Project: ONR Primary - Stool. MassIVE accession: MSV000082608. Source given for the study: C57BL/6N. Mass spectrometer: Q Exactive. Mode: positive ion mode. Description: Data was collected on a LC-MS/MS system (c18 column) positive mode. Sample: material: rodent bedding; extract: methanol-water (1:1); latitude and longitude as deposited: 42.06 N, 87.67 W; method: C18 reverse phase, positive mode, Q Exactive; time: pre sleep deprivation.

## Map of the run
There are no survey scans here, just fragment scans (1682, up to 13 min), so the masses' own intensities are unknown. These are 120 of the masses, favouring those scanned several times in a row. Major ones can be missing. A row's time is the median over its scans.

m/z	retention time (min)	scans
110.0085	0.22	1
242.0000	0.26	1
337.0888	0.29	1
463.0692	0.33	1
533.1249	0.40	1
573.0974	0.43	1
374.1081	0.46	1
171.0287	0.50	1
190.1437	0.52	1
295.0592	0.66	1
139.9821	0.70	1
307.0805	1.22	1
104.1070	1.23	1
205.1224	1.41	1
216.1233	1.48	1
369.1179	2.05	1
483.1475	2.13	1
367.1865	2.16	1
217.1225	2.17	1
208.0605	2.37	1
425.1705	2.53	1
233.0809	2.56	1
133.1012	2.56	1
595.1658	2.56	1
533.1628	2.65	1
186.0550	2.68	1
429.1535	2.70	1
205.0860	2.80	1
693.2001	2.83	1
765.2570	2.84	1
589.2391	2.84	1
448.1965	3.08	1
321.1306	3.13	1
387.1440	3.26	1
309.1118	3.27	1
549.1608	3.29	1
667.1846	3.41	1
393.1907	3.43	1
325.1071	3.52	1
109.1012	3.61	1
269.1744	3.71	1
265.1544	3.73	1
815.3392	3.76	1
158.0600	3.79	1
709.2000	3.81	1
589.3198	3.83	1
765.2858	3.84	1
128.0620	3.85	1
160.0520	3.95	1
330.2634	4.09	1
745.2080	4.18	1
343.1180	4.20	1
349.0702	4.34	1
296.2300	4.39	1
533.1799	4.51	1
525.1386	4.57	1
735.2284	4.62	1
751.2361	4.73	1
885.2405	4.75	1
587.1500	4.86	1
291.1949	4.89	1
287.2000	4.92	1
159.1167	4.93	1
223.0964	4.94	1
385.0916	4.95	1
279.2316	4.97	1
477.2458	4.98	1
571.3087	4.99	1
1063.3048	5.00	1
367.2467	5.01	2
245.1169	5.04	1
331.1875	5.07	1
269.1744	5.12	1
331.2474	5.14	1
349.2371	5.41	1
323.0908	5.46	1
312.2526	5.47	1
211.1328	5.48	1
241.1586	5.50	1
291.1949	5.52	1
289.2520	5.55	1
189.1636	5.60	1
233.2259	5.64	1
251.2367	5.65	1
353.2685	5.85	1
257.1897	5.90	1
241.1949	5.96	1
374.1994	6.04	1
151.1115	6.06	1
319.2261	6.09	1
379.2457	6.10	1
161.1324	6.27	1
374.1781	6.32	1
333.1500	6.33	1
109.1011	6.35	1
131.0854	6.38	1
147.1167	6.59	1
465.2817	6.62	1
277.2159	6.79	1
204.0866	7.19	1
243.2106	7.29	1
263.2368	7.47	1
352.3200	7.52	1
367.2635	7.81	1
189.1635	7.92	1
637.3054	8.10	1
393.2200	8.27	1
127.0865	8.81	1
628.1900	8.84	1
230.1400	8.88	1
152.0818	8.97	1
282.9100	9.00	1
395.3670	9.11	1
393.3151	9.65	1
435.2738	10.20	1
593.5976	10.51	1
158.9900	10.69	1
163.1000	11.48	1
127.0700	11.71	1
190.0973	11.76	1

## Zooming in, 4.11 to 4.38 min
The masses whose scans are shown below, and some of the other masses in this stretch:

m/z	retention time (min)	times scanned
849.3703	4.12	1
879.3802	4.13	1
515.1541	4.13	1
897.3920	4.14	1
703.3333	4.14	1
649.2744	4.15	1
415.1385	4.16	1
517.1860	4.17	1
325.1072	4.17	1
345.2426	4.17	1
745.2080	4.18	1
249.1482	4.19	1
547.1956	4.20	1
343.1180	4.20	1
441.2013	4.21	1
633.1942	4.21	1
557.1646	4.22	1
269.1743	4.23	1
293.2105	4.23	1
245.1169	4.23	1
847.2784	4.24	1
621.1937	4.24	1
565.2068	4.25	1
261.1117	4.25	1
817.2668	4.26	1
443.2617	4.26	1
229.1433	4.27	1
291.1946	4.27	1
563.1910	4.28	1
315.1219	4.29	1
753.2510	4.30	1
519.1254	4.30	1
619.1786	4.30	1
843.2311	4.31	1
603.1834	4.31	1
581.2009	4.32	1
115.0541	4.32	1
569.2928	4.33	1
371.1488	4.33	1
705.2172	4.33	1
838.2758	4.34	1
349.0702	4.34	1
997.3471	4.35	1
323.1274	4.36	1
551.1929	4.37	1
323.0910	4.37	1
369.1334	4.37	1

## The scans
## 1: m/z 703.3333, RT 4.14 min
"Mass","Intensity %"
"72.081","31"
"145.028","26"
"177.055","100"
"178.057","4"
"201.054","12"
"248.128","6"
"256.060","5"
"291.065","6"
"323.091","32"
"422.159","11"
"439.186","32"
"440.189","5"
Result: Ion C38H47N4O9+, likely [M+H]+ of C38H46N4O9; structure open. Confidence 0.95.

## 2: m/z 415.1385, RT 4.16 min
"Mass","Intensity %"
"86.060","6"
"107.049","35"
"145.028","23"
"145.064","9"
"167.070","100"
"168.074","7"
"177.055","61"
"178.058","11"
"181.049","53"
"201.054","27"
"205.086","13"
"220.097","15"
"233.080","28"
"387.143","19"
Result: Ion formula C22H23O8+; adduct and structure open. Confidence 0.96.
Candidates for C22H22O8 [M+H]+, with the chance of each: COc1cc(C=C(C=O)C(C=O)=Cc2cc(OC)c(O)c(OC)c2)cc(OC)c1O 0.25 | other 0.75

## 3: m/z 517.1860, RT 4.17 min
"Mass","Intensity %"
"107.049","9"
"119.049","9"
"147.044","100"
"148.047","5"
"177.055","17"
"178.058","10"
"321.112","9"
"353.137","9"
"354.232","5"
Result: Tentative composition C30H29O8+. A better scan would help confirm this. Confidence 0.80.

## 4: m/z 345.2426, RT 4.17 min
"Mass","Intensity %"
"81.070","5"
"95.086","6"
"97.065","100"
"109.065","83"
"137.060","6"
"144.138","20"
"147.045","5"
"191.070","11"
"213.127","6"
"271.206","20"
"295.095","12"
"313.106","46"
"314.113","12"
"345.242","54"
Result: Ion C22H33O3+, likely [M+H]+ of C22H32O3; structure open. Confidence 0.97.
Candidates for C22H32O3 [M+H]+, with the chance of each: 3-oxo-23,24-bisnor-4-cholenoate, CC(C(=O)O)C1CCC2C3CCC4=CC(=O)CCC4(C)C3CCC12C 0.28 | Testosterone propionate, CCC(=O)OC1CCC2C3CC=C4CC(=O)CCC4(C)C3CCC12C 0.10 | CC(O)(C=O)C1CCC2C3CCC4=CC(=O)CCC4(C)C3CCC21C 0.05 | other 0.57

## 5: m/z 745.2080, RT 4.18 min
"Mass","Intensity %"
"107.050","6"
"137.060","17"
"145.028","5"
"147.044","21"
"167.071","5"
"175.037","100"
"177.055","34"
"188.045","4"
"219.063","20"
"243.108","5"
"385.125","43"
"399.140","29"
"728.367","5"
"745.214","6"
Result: Small ions: 137.060 C8H9O2+, 107.050 C7H7O+.

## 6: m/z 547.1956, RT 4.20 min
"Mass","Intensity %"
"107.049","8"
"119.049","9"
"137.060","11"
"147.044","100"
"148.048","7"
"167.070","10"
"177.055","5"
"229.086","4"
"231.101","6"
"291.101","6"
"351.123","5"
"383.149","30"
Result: Ion C31H31O9+, likely [M+H]+ of C31H30O9; structure open. Confidence 0.74.

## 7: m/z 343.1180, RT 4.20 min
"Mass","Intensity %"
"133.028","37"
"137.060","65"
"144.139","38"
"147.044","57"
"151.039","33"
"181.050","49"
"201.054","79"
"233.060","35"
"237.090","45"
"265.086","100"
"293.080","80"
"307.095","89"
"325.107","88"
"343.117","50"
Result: [M+H]+ of C19H18O6; a weak lead is Decarboxylated 8,5'-diferulic acid, COc1cc(C=Cc2cc(C=CC(=O)O)cc(OC)c2O)ccc1O or something close to it. Confidence 0.54.
Candidates for C19H18O6 [M+H]+, with the chance of each: Decarboxylated 8,5'-diferulic acid, COc1cc(C=Cc2cc(C=CC(=O)O)cc(OC)c2O)ccc1O 0.08 | COc1cc(C=Cc2cc(O)c(OC)cc2C=CC(=O)O)ccc1O 0.08 | other 0.84

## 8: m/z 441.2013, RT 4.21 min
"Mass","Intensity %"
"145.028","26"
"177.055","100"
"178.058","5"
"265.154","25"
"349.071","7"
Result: Tentative: Diferuloyl putrescine (C24H28N2O6, [M+H]+), COc1cc(C=CC(=O)NCCCCNC(=O)C=Cc2ccc(O)c(OC)c2)ccc1O, or a close isomer. Compound class: Phenols.

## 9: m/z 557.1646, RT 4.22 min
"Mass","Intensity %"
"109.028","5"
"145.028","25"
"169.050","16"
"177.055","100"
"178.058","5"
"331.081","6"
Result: Ion formula C28H29O12+; adduct and structure open. Confidence 0.91. Class: Cinnamic acids and derivatives.

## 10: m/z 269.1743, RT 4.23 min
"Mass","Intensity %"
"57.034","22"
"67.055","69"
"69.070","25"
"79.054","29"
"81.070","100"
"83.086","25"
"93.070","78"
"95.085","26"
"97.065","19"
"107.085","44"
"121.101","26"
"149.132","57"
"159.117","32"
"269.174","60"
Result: Level 3: related to the [M+H-H2O]+ ion of Dodecanedioic acid, O=C(O)CCCCCCCCCCC(=O)O, with +C3H4O (+56.0262 Da). That gives C15H25O4+. The link is tentative.

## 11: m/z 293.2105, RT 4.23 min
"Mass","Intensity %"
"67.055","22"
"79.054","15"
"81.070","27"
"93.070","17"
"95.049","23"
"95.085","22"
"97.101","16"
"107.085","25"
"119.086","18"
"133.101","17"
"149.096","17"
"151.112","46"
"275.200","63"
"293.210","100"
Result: Ion formula C18H29O3+; adduct and structure open. Confidence 1.00.

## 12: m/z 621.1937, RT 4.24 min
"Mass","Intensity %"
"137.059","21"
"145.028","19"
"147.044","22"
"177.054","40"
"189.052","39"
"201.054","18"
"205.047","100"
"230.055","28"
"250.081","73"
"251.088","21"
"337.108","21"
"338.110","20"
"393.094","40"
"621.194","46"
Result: Ion C31H34NaO12+, likely [M+Na]+ of C31H34O12; structure open. Confidence 0.89.
Candidates for C31H34O12 [M+Na]+, with the chance of each: COc1cc(C(O)C(CO)Oc2c(OC)cc(C3Oc4c(O)cc(C=CC=O)cc4C3CO)cc2OC)cc(OC)c1O (in silico) 0.12 | COc1cc(C(O)C(CO)Oc2c(OC)cc(C3Oc4c(OC)cc(C=CC(=O)O)cc4C3CO)cc2OC)ccc1O (in silico) 0.03 | other 0.85

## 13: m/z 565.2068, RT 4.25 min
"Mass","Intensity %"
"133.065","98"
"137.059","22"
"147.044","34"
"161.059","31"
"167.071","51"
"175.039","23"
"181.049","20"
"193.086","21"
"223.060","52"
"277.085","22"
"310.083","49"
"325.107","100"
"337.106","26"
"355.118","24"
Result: Tentative composition C31H33O10+. A better scan would help confirm this. Confidence 0.65.

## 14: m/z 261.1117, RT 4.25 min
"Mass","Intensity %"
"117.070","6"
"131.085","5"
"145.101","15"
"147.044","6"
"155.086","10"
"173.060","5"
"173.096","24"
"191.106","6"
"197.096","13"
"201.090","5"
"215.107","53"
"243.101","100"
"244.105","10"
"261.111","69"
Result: Ion C15H17O4+, likely [M+H]+ of C15H16O4; structure open. Confidence 0.93.

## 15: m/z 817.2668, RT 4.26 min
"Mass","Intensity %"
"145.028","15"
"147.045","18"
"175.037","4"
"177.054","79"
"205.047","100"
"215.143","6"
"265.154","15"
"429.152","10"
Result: Tentative composition C41H46NaO16+. Confidence 0.61.

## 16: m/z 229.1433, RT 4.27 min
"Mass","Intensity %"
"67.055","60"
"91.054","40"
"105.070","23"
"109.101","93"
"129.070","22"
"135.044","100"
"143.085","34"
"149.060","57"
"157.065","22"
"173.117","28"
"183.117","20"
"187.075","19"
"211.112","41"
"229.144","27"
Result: Tentative composition C12H21O4+. Confidence 0.77.

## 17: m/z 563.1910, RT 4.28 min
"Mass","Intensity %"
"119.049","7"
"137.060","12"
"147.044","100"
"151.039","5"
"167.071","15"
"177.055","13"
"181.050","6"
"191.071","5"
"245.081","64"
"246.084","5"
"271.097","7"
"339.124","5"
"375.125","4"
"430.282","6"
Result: Ion formula C31H31O10+; adduct and structure open. Confidence 0.95.
Candidates for C31H30O10 [M+H]+, with the chance of each: COC(=O)C=Cc1cc(OC)c2c(c1)C(COC(=O)C=Cc1ccc(O)cc1)C(c1cc(OC)c(O)c(OC)c1)O2 (in silico) 0.08 | COc1cc(C=C(C=O)C(=Cc2cc(OC)c(O)c(OC)c2)COC(=O)C=Cc2ccc(O)cc2)cc(OC)c1O (in silico) 0.06 | other 0.86

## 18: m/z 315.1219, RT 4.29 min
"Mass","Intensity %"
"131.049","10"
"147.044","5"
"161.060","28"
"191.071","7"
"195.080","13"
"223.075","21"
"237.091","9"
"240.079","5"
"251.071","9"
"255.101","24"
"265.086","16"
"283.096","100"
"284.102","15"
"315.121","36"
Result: Tentative composition C18H19O5+. Possibly formed in the source. Confidence 0.62.

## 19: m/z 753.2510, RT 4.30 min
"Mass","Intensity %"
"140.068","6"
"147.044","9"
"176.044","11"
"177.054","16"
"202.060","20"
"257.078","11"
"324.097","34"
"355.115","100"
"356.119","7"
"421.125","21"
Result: Tentative formulas, best first: C40H42NaO13+ 0.36.

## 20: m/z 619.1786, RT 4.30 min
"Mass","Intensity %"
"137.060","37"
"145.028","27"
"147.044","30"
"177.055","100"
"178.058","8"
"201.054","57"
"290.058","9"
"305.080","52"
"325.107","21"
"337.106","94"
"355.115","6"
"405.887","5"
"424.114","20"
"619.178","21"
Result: Tentative composition C31H32NaO12+. Another ion of the same compound would help confirm this. Confidence 0.89.

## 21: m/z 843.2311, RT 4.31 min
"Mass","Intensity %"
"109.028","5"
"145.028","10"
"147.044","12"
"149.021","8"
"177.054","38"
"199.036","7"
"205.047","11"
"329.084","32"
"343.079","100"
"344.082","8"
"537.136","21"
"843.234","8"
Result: [M+Na]+ of C38H44O20: Smiglaside C (Not validated), COc1cc(C=CC(=O)OCC2OC(CO)(OC3OC(COC(C)=O)C(OC(C)=O)C(O)C3OC(C)=O)C(OC(=O)C=Cc3ccc(O)c(OC)c3)C2O)ccc1O, or an isomer much like it. Confidence 0.92. Class: Carboxylic acids and derivatives.
Candidates for C38H44O20 [M+Na]+, with the chance of each: Smiglaside C (Not validated), COc1cc(C=CC(=O)OCC2OC(CO)(OC3OC(COC(C)=O)C(OC(C)=O)C(O)C3OC(C)=O)C(OC(=O)C=Cc3ccc(O)c(OC)c3)C2O)ccc1O 0.41 | COc1cc(C=CC(=O)OCC2OC(COC(C)=O)(OC3OC(COC(C)=O)C(O)C(O)C3OC(C)=O)C(OC(=O)C=Cc3ccc(O)c(OC)c3)C2O)ccc1O 0.04 | other 0.55

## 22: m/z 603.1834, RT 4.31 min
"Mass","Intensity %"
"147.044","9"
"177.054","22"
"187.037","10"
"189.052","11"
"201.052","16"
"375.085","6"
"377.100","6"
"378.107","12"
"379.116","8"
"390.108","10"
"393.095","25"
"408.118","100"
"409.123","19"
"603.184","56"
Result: Ion C31H32NaO11+, likely [M+Na]+ of C31H32O11; structure open. Confidence 0.98. Class: 2-arylbenzofuran flavonoids.
Candidates for C31H32O11 [M+Na]+, with the chance of each: COc1cc(C(=O)C(CO)Oc2c(OC)cc(C3Oc4c(OC)cc(C=CC=O)cc4C3CO)cc2OC)ccc1O (in silico) 0.16 | other 0.84

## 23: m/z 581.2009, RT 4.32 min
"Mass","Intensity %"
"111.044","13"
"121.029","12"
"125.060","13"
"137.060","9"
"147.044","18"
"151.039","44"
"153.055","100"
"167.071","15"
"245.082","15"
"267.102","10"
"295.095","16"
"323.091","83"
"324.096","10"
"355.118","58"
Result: Appears at about the same time as scan 22, and together they fit one molecule, C31H32O11, as [M+Na]+ there and [M+H]+ here. That would make the ion C31H33O11+.

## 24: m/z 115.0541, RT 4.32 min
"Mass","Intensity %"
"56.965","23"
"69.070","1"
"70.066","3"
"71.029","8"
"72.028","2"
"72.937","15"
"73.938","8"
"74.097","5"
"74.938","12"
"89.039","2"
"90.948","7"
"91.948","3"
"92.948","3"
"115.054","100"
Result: Small ions: 89.039 C7H5+.

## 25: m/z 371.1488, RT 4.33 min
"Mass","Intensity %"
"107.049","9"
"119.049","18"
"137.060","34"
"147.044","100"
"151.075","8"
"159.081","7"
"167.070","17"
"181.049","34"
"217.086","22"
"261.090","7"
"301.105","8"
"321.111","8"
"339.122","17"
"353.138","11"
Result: Tentative composition C21H23O6+. The call may need more than this one scan. Confidence 0.74.

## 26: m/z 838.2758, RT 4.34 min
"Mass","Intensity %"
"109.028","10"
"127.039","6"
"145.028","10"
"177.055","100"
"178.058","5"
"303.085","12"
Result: Appears at about the same time as scan 21, and together they fit one molecule, C38H44O20, as [M+Na]+ there and [M+NH4]+ here. [M+NH4]+ of C38H44O20: Smiglaside C (Not validated), COc1cc(C=CC(=O)OCC2OC(CO)(OC3OC(COC(C)=O)C(OC(C)=O)C(O)C3OC(C)=O)C(OC(=O)C=Cc3ccc(O)c(OC)c3)C2O)ccc1O, or an isomer much like it. Confidence 0.99. Class: Carboxylic acids and derivatives.
Candidates for C38H44O20 [M+NH4]+, with the chance of each: Smiglaside C (Not validated), COc1cc(C=CC(=O)OCC2OC(CO)(OC3OC(COC(C)=O)C(OC(C)=O)C(O)C3OC(C)=O)C(OC(=O)C=Cc3ccc(O)c(OC)c3)C2O)ccc1O 0.35 | COc1cc(C=CC(=O)OCC2OC(COC(C)=O)(OC3OC(COC(C)=O)C(O)C(O)C3O)C(OC(=O)C=Cc3ccc(O)c(OC)c3)C2OC(C)=O)ccc1O 0.03 | other 0.62

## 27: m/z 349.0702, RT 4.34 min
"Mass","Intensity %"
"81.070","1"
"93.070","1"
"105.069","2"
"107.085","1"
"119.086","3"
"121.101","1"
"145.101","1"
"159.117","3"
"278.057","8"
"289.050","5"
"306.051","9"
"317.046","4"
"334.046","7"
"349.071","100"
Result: Tentative composition C20H13O6+.

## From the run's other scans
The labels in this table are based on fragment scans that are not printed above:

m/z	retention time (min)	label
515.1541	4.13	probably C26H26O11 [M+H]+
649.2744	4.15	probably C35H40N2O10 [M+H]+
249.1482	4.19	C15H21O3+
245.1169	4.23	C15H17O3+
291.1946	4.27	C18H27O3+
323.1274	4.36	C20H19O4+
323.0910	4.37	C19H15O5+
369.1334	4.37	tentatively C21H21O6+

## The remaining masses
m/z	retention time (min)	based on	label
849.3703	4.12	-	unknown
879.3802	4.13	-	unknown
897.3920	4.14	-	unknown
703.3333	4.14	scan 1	probably C38H46N4O9 [M+H]+
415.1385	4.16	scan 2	C22H23O8+
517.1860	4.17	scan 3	tentatively C30H29O8+
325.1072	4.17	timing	probably [M+H-H2O]+ of the molecule that gives 343.1180 (tentatively Decarboxylated 8,5'-diferulic acid or an isomer)
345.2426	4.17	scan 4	probably C22H32O3 [M+H]+
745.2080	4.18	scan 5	unknown
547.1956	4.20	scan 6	probably C31H30O9 [M+H]+
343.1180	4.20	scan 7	tentatively Decarboxylated 8,5'-diferulic acid or an isomer, C19H18O6 [M+H]+
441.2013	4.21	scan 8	tentatively Diferuloyl putrescine or an isomer, C24H28N2O6 [M+H]+
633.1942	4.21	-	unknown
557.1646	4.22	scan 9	C28H29O12+
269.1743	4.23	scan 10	C15H25O4+
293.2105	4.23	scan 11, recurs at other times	C18H29O3+ (perhaps background, or a peak's tail)
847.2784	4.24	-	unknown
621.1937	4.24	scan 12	probably C31H34O12 [M+Na]+
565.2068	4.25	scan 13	tentatively C31H33O10+
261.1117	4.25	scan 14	probably C15H16O4 [M+H]+
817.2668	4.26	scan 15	tentatively C41H46NaO16+
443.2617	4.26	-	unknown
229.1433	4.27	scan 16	tentatively C12H21O4+
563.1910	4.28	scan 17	C31H31O10+
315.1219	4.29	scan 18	tentatively C18H19O5+
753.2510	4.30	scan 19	unknown
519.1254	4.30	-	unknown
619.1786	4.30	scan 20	tentatively C31H32NaO12+
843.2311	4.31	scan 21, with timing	probably [M+Na]+ of the molecule that gives 838.2758 (Smiglaside C (Not validated) or an isomer)
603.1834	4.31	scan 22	probably C31H32O11 [M+Na]+
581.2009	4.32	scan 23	tentatively C31H33O11+
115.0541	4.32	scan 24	unknown
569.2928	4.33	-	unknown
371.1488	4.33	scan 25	tentatively C21H23O6+
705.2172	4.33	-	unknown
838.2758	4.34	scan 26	Smiglaside C (Not validated) or an isomer, C38H44O20 [M+NH4]+
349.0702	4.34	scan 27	tentatively C20H13O6+
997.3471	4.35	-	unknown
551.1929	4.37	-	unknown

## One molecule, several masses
- At 4.20 min, 2 masses probably come from one molecule, tentatively Decarboxylated 8,5'-diferulic acid or an isomer (C19H18O6): 343.1180 [M+H]+ and 325.1072 [M+H-H2O]+.
- At 4.34 min, 2 masses probably come from one molecule, Smiglaside C (Not validated) or an isomer (C38H44O20): 838.2758 [M+NH4]+ and 843.2311 [M+Na]+.